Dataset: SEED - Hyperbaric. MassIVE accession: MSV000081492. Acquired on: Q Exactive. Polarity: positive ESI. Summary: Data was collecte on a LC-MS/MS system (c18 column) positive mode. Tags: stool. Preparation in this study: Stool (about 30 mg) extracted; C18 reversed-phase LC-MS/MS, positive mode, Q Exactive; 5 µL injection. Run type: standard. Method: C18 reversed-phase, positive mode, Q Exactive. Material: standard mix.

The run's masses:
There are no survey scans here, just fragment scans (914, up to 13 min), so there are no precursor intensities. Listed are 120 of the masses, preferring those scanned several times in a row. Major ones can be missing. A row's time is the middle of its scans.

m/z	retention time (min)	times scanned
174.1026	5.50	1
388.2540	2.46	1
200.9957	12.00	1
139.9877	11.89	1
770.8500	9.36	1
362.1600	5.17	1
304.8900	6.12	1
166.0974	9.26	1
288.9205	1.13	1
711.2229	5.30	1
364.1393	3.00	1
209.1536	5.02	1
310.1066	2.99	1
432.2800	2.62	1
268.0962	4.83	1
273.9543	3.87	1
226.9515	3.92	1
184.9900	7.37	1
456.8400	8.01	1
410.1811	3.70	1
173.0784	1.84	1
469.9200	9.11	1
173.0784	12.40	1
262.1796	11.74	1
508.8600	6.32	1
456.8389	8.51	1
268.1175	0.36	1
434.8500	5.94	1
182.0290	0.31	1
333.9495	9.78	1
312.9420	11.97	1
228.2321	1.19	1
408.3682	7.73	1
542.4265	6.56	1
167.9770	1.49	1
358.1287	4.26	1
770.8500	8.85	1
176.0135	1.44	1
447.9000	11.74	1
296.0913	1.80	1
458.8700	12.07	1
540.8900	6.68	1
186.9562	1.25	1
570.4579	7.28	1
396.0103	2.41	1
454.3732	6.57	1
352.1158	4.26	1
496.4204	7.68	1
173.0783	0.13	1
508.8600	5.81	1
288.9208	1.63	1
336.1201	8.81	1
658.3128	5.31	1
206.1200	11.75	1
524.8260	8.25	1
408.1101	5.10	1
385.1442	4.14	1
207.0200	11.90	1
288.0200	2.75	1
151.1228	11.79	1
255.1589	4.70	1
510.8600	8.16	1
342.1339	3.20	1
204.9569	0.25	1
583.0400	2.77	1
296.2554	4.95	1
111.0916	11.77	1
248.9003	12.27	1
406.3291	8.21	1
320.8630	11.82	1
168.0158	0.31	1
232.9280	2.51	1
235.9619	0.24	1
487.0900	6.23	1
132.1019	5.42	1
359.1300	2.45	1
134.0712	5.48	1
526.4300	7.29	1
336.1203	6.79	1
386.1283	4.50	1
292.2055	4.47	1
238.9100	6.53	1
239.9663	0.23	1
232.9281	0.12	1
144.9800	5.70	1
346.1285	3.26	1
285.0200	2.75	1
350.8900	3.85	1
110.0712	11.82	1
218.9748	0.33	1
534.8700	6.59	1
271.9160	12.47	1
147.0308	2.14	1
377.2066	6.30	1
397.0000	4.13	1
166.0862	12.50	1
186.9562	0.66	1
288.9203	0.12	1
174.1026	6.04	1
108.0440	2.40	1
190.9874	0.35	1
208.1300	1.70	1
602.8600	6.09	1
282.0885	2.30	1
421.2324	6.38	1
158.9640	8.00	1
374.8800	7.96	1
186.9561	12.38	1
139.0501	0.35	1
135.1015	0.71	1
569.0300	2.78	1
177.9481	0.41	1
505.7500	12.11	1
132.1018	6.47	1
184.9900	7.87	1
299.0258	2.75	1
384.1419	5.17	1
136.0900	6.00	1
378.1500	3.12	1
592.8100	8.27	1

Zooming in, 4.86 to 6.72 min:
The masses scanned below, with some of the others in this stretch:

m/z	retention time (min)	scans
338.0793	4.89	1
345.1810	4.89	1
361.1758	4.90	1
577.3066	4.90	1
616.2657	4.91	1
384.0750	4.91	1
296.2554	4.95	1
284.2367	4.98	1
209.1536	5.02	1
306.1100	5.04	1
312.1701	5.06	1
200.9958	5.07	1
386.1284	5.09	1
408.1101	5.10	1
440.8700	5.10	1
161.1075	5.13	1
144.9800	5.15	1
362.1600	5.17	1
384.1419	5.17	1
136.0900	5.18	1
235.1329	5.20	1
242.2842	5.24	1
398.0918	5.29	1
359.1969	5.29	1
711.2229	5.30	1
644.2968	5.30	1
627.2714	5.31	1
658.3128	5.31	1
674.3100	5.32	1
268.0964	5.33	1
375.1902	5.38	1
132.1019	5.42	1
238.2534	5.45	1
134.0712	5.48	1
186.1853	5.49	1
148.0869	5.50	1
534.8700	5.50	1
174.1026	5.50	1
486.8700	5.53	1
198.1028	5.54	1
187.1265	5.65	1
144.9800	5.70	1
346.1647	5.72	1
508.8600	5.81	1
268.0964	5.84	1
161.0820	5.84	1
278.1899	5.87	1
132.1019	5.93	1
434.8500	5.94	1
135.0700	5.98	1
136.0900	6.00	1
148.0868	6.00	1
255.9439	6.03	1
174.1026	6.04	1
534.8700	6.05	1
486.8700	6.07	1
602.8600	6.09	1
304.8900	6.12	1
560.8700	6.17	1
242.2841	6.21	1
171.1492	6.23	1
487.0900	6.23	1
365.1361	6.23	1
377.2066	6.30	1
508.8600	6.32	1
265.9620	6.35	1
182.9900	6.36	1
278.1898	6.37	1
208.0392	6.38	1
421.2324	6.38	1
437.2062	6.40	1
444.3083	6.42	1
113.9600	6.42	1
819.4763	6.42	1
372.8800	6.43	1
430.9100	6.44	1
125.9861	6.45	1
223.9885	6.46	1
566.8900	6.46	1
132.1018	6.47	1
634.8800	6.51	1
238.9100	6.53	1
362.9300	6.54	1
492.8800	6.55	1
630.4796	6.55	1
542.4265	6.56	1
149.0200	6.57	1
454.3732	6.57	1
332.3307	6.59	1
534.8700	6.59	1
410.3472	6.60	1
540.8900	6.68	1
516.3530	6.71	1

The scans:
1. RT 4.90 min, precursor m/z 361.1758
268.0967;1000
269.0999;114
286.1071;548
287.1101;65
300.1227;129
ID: Best ion formula, uncertain: C19H25N2O5+.
Peaks: 300.1227 = C17H18NO4+ (loss of C2H7NO); 286.1071 = C16H16NO4+ (loss of C3H9NO); 268.0967 = C16H14NO3+

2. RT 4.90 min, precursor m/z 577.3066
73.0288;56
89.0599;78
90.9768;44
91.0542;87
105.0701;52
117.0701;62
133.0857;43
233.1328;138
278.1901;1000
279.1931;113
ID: No confident match or formula.

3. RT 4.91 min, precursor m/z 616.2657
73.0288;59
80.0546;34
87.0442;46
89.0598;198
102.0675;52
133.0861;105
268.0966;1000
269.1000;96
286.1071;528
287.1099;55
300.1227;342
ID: Best ion formula, uncertain: C34H38N3O8+. This ion alone may not settle the call.
Peaks: 300.1227 = C17H18NO4+; 286.1071 = C16H16NO4+; 268.0966 = C16H14NO3+; 87.0442 = C4H7O2+; 73.0288 = C3H5O2+

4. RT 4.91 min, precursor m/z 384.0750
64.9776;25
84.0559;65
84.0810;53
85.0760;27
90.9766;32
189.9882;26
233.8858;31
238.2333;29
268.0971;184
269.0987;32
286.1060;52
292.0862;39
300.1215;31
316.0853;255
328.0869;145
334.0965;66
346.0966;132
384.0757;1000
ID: Not annotated.

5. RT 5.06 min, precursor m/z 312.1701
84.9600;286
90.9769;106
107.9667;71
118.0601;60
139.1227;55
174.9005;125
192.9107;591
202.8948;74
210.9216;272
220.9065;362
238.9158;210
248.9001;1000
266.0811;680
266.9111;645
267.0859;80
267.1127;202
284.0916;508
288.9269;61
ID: Precursor loses C2H7N to 267.1127.

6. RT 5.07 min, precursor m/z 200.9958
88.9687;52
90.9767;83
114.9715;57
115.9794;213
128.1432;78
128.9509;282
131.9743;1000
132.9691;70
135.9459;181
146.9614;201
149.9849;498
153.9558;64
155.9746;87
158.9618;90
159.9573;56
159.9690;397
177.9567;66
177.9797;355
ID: Reads as inorganic or metal-containing ion.

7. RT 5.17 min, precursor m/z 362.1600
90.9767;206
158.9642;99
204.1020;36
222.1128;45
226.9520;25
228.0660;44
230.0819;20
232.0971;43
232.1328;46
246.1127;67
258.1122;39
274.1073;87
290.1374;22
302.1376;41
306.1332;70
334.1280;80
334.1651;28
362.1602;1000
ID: Best ion formula, uncertain: C19H24NO6+. A better scan would help confirm this.
Peaks: 362.1602 = C19H24NO6+ precursor; 334.1651 = C18H24NO5+ (loss of CO); 334.1280 = C17H20NO6+ (loss of C2H4); 306.1332 = C16H20NO5+ (loss of C3H4O); 302.1376 = C17H20NO4+ (loss of C2H4O2); 290.1374 = C16H20NO4+ (loss of C3H4O2); 274.1073 = C15H16NO4+ (loss of C4H8O2); 258.1122 = C15H16NO3+; 246.1127 = C14H16NO3+; 232.1328 = C14H18NO2+; 232.0971 = C13H14NO3+; 230.0819 = C13H12NO3+; 228.0660 = C13H10NO3+; 222.1128 = C12H16NO3+; 204.1020 = C12H14NO2+

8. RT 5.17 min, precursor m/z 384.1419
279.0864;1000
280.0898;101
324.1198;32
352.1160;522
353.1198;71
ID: Best ion formula, uncertain: C19H23NNaO6+. This ion alone may not settle the call.
Peaks: 352.1160 = C18H19NNaO5+ (loss of CH4O); 279.0864 = C14H15O6+

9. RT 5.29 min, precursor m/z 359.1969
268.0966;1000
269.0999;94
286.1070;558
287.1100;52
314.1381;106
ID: Best ion formula, uncertain: C20H27N2O4+. Some main peaks are unassigned, so the spectrum may be mixed.

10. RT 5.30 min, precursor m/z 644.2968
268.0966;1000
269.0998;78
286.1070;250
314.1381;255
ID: Best ion formula, uncertain: C36H42N3O8+. This ion alone may not settle the call.
Peaks: 314.1381 = C18H20NO4+; 286.1070 = C16H16NO4+; 268.0966 = C16H14NO3+

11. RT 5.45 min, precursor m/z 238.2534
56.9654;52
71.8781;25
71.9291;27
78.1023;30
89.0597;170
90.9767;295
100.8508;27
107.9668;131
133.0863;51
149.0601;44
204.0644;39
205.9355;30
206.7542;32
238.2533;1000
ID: No confident match or formula.

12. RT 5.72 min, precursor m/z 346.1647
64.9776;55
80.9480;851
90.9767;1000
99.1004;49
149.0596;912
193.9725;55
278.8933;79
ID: Best ion formula, uncertain: C19H24NO5+. This ion alone may not settle the call. Some main peaks are unassigned, so the spectrum may be mixed.

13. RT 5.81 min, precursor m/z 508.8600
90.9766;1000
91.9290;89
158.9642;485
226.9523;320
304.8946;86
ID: Reads as inorganic or metal-containing ion.

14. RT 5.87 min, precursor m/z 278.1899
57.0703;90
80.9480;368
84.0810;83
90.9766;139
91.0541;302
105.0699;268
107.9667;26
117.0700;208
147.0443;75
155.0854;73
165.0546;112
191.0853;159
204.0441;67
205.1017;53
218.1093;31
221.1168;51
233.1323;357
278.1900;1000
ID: The ion is C20H24N+. Likely class: Dibenzocycloheptenes.
Peaks: 278.1900 = C20H24N+ precursor; 233.1323 = C18H17+ (loss of C2H7N); 205.1017 = C16H13+ (loss of C4H11N); 191.0853 = C15H11+ (loss of C5H13N); 155.0854 = C12H11+; 117.0700 = C9H9+; 105.0699 = C8H9+; 91.0541 = C7H7+; 84.0810 = C5H10N+; 57.0703 = C4H9+

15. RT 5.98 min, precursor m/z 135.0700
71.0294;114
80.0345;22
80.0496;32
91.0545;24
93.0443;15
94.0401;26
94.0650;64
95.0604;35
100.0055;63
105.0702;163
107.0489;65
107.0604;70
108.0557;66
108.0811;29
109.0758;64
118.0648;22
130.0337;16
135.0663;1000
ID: Unknown.

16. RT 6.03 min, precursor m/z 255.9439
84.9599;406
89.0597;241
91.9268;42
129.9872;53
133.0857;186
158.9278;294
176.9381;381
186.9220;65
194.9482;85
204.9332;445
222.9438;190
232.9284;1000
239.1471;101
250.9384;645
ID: Reads as inorganic or metal-containing ion.

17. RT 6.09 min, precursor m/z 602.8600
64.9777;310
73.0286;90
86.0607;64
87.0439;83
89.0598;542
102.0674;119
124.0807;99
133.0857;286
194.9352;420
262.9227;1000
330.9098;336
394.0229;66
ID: Reads as inorganic or metal-containing ion.

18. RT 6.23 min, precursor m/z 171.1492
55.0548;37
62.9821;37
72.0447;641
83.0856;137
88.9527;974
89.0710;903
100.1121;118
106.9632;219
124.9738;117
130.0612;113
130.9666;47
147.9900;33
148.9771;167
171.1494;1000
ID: C9H19N2O+; most likely C9H18N2O as [M+H]+. No structure assigned.
Candidates for C9H18N2O [M+H]+, with the chance of each: 0.32 3-Cyclohexyl-1,1-dimethylurea, CN(C)C(=O)NC1CCCCC1; 0.04 1-Cyclohexyl-3-ethylurea, CCNC(=O)NC1CCCCC1; 0.64 something else
Peaks: 171.1494 = C9H19N2O+ precursor; 100.1121 = C6H14N+ (loss of C3H5NO); 89.0710 = C3H9N2O+ (loss of C6H10); 83.0856 = C6H11+ (loss of C3H8N2O); 72.0447 = C3H6NO+ (loss of C6H13N)

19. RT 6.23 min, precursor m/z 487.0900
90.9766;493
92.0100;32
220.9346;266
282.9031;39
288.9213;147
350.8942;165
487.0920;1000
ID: Reads as inorganic or metal-containing ion.

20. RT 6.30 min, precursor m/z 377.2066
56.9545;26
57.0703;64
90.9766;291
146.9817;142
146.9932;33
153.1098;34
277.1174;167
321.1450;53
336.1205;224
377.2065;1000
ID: The ion is C16H35NaO6P+. A better scan would help confirm this.

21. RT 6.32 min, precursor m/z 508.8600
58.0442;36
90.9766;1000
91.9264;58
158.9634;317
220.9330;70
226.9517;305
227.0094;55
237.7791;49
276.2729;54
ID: Reads as inorganic or metal-containing ion.

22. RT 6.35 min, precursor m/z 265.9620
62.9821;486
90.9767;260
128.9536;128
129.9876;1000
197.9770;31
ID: Reads as inorganic or metal-containing ion.

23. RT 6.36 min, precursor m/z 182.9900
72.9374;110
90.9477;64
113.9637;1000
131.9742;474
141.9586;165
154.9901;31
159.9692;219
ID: Reads as inorganic or metal-containing ion.

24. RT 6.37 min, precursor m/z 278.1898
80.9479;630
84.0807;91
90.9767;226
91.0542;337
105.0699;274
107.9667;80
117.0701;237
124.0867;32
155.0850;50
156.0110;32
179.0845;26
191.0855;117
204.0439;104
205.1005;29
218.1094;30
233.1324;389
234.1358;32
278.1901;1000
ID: The ion is C20H24N+. Likely class: Dibenzocycloheptenes.
Peaks: 278.1901 = C20H24N+ precursor; 233.1324 = C18H17+ (loss of C2H7N); 205.1005 = C16H13+ (loss of C4H11N); 191.0855 = C15H11+ (loss of C5H13N); 179.0845 = C14H11+ (loss of C6H13N); 155.0850 = C12H11+; 117.0701 = C9H9+; 105.0699 = C8H9+; 91.0542 = C7H7+; 84.0807 = C5H10N+

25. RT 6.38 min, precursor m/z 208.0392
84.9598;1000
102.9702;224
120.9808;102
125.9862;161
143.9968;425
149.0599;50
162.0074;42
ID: Reads as calcium adduct ion (CaC7H10N3O2+).

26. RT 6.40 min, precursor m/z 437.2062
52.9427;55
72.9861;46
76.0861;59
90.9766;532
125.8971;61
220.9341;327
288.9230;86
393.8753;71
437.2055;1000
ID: The ion is C18H39KO7P+. This ion alone may not settle the call.

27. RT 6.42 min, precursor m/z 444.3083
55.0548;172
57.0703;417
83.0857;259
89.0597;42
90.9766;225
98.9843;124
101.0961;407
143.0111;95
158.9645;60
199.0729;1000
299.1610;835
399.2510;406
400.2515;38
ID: C20H47NO7P+; most likely C20H43O7P as [M+NH4]+. No structure assigned.
Peaks: 399.2510 = C18H40O7P+ (loss of C2H7N); 299.1610 = C12H28O6P+; 199.0729 = C6H16O5P+; 143.0111 = C2H8O5P+; 101.0961 = C6H13O+; 98.9843 = H4O4P+; 89.0597 = C4H9O2+; 83.0857 = C6H11+; 57.0703 = C4H9+; 55.0548 = C4H7+

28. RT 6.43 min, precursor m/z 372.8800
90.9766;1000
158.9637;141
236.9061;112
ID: Reads as inorganic or metal-containing ion.

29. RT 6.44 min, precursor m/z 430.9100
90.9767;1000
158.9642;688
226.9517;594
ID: Reads as salt cluster ion.

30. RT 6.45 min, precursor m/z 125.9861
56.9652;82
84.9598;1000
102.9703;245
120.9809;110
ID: Reads as calcium adduct ion (CaC3H4NO2+).

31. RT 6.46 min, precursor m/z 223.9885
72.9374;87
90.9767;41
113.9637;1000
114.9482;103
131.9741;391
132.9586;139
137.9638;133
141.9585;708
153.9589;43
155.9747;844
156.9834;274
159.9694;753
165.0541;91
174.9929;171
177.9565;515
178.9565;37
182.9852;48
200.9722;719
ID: Reads as inorganic or metal-containing ion.

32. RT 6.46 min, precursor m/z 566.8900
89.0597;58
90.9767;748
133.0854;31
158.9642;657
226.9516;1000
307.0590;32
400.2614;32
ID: Reads as salt cluster ion.

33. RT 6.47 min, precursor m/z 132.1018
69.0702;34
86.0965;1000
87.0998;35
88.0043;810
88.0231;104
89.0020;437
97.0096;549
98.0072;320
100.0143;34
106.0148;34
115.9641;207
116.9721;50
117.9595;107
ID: Tentatively Leucine, CC(C)CC(N)C(=O)O or a related isomer (C6H13NO2, [M+H]+). Some main peaks are unassigned, so the spectrum may be mixed.

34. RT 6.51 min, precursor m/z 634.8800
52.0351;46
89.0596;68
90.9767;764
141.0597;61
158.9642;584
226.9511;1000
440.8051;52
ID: Reads as salt cluster ion.

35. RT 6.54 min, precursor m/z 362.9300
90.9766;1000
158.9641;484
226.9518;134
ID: Reads as salt cluster ion.

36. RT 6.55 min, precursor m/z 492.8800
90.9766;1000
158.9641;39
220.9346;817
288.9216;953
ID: Reads as inorganic or metal-containing ion.

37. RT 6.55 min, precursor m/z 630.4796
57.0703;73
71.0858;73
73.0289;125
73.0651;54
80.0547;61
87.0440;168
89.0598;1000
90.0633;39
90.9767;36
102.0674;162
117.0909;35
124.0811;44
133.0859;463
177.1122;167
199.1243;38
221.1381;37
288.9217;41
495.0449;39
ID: Tentatively CCCCCCCCCCCOCCOCCOCCOCCOCCOCCOCCOCCOCCOCCO or a related isomer (C31H64O11, [M+NH4]+).
Peaks: 177.1122 = C8H17O4+; 133.0859 = C6H13O3+; 89.0598 = C4H9O2+; 87.0440 = C4H7O2+; 73.0651 = C4H9O+; 73.0289 = C3H5O2+; 71.0858 = C5H11+; 57.0703 = C4H9+

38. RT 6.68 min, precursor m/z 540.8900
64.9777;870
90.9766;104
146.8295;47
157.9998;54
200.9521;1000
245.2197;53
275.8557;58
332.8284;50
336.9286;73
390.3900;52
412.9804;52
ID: Reads as inorganic or metal-containing ion.

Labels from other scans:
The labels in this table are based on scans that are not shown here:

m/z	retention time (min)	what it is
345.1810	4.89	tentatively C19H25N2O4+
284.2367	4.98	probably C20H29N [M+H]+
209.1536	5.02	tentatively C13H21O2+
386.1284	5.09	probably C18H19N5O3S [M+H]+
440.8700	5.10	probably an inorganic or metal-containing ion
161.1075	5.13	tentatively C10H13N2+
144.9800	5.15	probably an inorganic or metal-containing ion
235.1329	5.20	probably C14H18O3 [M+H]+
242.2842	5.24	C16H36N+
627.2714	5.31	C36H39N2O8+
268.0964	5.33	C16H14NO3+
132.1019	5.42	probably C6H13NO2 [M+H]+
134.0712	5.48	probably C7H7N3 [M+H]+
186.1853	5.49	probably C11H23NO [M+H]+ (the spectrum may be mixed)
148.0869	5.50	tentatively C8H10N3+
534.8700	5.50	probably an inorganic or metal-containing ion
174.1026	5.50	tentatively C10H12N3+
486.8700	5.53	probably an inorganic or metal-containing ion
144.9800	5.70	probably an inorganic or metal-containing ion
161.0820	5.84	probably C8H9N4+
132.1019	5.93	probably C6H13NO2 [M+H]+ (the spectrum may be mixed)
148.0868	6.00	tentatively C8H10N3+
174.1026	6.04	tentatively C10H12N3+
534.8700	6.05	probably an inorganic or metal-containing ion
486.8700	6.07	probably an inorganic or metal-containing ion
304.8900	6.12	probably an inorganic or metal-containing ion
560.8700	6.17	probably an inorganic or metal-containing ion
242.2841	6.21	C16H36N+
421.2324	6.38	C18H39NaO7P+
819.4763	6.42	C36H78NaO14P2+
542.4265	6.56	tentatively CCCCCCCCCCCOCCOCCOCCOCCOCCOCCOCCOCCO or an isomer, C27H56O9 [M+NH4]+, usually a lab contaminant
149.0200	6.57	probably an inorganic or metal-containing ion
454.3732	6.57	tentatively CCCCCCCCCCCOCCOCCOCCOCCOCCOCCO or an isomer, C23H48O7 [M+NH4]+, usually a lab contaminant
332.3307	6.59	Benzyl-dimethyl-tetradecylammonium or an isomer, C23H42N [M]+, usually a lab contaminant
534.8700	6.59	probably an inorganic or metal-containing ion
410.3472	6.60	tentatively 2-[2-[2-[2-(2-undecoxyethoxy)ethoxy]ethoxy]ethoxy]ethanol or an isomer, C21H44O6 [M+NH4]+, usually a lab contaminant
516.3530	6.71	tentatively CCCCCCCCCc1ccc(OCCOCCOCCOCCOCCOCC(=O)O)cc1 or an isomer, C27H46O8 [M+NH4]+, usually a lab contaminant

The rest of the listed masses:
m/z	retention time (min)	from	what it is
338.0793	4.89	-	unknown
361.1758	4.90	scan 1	tentatively C19H25N2O5+
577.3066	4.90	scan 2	unknown
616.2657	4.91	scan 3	tentatively C34H38N3O8+
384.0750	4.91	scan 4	unknown
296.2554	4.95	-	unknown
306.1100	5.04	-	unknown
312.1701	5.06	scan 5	unknown
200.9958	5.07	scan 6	probably an inorganic or metal-containing ion
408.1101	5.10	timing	probably [M+Na]+ of the molecule that gives 386.1284 (C18H19N5O3S)
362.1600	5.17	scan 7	tentatively C19H24NO6+
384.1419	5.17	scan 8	tentatively C19H23NNaO6+
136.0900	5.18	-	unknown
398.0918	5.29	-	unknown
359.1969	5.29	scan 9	tentatively C20H27N2O4+ (the spectrum may be mixed)
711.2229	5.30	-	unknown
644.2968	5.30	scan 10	tentatively C36H42N3O8+
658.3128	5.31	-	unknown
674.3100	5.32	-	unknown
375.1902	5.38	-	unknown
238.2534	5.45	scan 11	unknown
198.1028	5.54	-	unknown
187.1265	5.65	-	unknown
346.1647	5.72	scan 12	tentatively C19H24NO5+ (the spectrum may be mixed)
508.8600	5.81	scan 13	probably an inorganic or metal-containing ion
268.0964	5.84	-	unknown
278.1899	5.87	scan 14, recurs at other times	C20H24N+ (perhaps background, or a peak's tail)
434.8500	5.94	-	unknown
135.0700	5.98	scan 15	unknown
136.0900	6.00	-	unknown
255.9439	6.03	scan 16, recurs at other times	probably an inorganic or metal-containing ion (perhaps background, or a peak's tail)
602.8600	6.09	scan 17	probably an inorganic or metal-containing ion
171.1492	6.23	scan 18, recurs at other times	probably C9H18N2O [M+H]+ (perhaps background, or a peak's tail)
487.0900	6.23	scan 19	probably an inorganic or metal-containing ion
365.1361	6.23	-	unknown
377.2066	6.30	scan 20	probably C16H35NaO6P+
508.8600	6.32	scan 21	probably an inorganic or metal-containing ion
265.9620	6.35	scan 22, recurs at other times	probably an inorganic or metal-containing ion (perhaps background, or a peak's tail)
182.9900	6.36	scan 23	probably an inorganic or metal-containing ion
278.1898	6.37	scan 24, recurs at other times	C20H24N+ (perhaps background, or a peak's tail)
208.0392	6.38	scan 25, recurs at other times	probably a calcium adduct ion (perhaps background, or a peak's tail)
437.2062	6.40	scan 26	probably C18H39KO7P+
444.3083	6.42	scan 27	probably C20H43O7P [M+NH4]+
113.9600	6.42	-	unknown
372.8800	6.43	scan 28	probably an inorganic or metal-containing ion
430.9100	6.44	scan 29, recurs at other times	probably a salt cluster ion (perhaps background, or a peak's tail)
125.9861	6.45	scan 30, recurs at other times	probably a calcium adduct ion (perhaps background, or a peak's tail)
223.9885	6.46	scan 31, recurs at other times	probably an inorganic or metal-containing ion (perhaps background, or a peak's tail)
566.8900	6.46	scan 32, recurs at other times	probably a salt cluster ion (perhaps background, or a peak's tail)
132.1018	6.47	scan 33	tentatively Leucine or an isomer, C6H13NO2 [M+H]+ (the spectrum may be mixed)
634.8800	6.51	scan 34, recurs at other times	probably a salt cluster ion (perhaps background, or a peak's tail)
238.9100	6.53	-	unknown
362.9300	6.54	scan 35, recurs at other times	probably a salt cluster ion (perhaps background, or a peak's tail)
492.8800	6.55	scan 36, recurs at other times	probably an inorganic or metal-containing ion (perhaps background, or a peak's tail)
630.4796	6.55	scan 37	tentatively CCCCCCCCCCCOCCOCCOCCOCCOCCOCCOCCOCCOCCOCCO or an isomer, C31H64O11 [M+NH4]+, usually a lab contaminant
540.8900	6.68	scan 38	probably an inorganic or metal-containing ion

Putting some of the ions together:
- At 5.09 min, 2 masses probably come from one molecule, C18H19N5O3S: 386.1284 [M+H]+ and 408.1101 [M+Na]+.